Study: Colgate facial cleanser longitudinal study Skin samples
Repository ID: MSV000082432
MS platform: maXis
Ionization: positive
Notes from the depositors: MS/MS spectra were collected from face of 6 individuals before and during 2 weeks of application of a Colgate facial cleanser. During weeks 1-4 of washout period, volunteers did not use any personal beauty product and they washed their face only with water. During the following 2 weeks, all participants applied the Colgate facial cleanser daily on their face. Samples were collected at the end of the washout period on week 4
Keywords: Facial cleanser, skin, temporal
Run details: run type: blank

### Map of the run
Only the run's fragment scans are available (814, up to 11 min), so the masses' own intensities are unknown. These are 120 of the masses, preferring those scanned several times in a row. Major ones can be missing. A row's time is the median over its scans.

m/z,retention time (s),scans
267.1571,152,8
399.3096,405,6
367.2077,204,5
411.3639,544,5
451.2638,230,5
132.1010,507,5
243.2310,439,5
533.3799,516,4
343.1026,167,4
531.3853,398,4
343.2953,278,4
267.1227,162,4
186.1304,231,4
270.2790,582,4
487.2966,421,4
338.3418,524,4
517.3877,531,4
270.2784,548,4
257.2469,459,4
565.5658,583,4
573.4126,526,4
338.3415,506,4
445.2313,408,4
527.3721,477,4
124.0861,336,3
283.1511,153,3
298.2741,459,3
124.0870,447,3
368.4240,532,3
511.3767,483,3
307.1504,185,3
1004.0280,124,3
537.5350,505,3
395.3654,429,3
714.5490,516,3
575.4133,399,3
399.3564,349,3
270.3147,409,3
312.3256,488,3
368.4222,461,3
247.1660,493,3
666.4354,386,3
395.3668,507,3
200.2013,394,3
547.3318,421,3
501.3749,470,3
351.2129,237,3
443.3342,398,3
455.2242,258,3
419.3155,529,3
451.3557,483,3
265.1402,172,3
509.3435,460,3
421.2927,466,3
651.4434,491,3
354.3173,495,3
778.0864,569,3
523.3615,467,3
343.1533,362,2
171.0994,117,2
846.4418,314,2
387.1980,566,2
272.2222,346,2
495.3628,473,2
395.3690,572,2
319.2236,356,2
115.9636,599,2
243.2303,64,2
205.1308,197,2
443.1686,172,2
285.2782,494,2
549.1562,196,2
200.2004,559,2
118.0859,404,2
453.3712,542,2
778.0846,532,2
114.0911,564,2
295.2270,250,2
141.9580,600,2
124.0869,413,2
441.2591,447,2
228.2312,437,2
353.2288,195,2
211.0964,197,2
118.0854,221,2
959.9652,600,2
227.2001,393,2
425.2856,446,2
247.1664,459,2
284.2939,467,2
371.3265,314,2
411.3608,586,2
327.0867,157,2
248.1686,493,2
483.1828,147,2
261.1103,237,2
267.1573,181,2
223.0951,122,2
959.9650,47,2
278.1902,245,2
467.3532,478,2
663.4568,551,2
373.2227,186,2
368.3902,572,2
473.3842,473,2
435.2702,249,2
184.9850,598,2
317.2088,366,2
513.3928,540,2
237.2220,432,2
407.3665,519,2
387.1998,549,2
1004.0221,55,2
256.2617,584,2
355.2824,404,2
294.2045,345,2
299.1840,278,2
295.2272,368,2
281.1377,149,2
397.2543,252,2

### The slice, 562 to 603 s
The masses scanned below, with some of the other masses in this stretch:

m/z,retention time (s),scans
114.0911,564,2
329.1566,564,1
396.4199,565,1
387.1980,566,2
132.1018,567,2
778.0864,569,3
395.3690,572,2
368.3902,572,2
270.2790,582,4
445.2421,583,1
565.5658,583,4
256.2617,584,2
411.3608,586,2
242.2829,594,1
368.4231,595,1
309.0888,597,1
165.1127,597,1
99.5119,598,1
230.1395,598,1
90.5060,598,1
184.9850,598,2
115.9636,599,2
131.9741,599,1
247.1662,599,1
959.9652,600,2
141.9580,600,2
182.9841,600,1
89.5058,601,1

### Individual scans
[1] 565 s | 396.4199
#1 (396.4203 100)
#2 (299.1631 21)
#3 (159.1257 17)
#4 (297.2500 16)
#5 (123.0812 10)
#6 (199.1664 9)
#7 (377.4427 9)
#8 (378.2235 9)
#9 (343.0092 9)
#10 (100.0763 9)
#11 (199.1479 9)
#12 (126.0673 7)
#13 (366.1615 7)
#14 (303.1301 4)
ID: Ion formula probably C26H54NO+. A better scan would help confirm this.

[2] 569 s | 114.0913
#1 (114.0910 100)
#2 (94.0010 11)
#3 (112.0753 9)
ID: Ion formula probably C6H12NO+. A better scan would help confirm this.

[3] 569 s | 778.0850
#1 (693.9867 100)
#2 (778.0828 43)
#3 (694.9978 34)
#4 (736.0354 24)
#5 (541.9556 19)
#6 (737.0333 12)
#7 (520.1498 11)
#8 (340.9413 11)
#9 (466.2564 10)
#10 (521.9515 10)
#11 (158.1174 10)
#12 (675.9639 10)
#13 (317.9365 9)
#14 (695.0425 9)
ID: Precursor loses C3H6 to 736.0354.

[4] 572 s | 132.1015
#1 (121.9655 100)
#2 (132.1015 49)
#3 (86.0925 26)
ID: Ion formula probably C6H14NO2+. Much of the strong signal is not assigned to this ion.

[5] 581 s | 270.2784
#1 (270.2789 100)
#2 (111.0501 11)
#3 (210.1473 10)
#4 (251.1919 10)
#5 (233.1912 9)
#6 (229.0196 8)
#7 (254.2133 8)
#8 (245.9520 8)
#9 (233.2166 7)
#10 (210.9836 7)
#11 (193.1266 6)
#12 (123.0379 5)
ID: Ion formula probably C17H36NO+. A better scan would help confirm this.

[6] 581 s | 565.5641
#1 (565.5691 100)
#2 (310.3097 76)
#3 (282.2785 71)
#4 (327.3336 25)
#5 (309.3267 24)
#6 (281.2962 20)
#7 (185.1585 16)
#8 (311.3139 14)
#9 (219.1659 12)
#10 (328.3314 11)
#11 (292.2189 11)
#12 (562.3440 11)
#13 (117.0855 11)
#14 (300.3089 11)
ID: Ion formula probably C36H73N2O2+.
Peak formulas, by exact mass: 281.2962: C18H37N2+ | 282.2785: C18H36NO+ | 309.3267: C20H41N2+ | 310.3097: C20H40NO+ | 565.5691: C36H73N2O2+ precursor
Candidates for C36H72N2O2 [M+H]+, with the chance of each: N-[2-(hexadecanoylamino)ethyl]octadecanamide, CCCCCCCCCCCCCCCCCC(=O)NCCNC(=O)CCCCCCCCCCCCCCC 0.29 | N-[4-(hexadecanoylamino)butyl]hexadecanamide, CCCCCCCCCCCCCCCC(=O)NCCCCNC(=O)CCCCCCCCCCCCCCC 0.09 | none of these 0.62

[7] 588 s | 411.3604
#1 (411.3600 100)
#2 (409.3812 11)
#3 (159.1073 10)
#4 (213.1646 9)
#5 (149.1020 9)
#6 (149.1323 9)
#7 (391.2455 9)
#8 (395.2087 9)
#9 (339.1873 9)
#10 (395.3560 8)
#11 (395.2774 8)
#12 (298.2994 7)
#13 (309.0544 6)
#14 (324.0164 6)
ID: Ion formula probably C29H47O+. A better scan would help confirm this.

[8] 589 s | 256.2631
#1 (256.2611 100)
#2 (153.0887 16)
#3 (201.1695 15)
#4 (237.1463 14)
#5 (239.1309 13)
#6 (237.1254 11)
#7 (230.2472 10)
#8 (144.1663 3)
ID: Ion formula probably C16H34NO+.

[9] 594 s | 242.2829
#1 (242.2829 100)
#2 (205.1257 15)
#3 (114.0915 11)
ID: Ion formula C16H36N+; adduct and structure open. A better scan would help confirm this.

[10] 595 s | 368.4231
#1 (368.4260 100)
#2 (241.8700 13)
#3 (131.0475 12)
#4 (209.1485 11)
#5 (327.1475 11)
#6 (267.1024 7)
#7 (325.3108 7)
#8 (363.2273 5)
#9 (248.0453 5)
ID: Ion formula probably C25H54N+. A better scan would help confirm this.

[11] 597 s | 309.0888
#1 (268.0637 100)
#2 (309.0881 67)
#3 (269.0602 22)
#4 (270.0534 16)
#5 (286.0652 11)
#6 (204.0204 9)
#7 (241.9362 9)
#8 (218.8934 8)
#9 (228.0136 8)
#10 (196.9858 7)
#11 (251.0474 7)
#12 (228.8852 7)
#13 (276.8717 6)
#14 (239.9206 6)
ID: Ion formula probably C17H14ClN4+.
Peak formulas, by exact mass: 268.0637: C15H11ClN3+ loss of C2H3N | 269.0602: C14H10ClN4+ loss of C3H4 | 309.0881: C17H14ClN4+ precursor

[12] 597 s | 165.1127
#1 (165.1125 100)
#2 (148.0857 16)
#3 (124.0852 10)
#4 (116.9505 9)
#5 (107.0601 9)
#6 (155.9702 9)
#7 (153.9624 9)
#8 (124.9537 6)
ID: Ion formula probably C8H13N4+. A better scan would help confirm this.

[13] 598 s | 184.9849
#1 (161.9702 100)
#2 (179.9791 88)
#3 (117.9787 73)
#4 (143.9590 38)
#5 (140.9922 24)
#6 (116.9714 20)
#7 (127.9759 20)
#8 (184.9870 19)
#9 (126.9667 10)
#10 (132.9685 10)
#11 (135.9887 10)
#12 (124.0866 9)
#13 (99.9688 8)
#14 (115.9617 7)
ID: Reads as inorganic or metal-containing ion.

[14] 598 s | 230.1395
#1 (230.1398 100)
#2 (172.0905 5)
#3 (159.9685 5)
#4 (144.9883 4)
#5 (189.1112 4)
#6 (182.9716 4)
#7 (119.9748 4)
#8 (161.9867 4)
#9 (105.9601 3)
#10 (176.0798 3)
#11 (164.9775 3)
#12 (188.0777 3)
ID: Ion formula probably C12H16N5+. This ion alone may not settle the call.

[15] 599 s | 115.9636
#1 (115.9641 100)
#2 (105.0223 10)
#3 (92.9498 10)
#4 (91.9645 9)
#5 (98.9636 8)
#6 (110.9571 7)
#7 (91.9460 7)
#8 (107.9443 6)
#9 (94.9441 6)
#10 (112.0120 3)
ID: Reads as inorganic or metal-containing ion. A better scan would help confirm this.

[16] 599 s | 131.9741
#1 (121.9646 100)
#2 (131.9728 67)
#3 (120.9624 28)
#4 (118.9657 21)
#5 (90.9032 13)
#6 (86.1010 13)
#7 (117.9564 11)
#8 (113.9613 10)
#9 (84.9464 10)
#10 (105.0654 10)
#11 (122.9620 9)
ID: Reads as inorganic or metal-containing ion. A better scan would help confirm this.

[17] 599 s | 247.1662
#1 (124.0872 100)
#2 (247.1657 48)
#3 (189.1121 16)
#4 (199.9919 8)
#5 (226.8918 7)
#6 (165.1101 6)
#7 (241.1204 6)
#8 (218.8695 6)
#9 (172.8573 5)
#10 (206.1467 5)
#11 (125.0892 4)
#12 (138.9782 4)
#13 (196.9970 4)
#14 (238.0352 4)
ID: Ion formula C12H19N6+; adduct and structure open. A better scan would help confirm this.
Peak formulas, by exact mass: 124.0872: C6H10N3+ | 189.1121: C10H13N4+ loss of C2H6N2 | 247.1657: C12H19N6+ precursor

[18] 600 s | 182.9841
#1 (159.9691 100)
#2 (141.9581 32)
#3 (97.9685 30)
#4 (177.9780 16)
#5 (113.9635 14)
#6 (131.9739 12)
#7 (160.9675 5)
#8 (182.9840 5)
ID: Reads as inorganic or metal-containing ion.

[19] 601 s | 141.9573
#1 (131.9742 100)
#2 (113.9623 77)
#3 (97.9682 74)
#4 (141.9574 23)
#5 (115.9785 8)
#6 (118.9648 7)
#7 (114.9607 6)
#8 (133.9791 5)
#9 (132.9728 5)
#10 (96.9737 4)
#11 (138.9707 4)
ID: Reads as inorganic or metal-containing ion.

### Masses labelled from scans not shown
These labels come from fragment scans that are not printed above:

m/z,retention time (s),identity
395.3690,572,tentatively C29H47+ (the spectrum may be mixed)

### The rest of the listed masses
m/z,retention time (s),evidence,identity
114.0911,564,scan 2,tentatively C6H12NO+
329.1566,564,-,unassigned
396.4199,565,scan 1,tentatively C26H54NO+
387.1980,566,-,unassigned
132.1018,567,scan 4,tentatively C6H14NO2+ (the spectrum may be mixed)
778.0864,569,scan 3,unassigned
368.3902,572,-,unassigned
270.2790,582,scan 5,tentatively C17H36NO+
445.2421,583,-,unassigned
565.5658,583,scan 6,tentatively C36H73N2O2+
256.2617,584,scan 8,tentatively C16H34NO+
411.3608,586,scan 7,tentatively C29H47O+
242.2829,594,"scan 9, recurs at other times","probably C16H36N+ (perhaps background, or a peak's tail)"
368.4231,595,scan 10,tentatively C25H54N+
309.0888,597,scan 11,tentatively C17H14ClN4+
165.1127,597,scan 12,tentatively C8H13N4+
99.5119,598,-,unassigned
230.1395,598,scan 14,tentatively C12H16N5+
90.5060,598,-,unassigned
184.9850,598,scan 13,probably an inorganic or metal-containing ion
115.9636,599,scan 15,probably an inorganic or metal-containing ion
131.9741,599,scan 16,probably an inorganic or metal-containing ion
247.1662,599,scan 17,probably C12H19N6+
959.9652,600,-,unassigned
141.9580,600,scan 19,probably an inorganic or metal-containing ion
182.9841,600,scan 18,probably an inorganic or metal-containing ion
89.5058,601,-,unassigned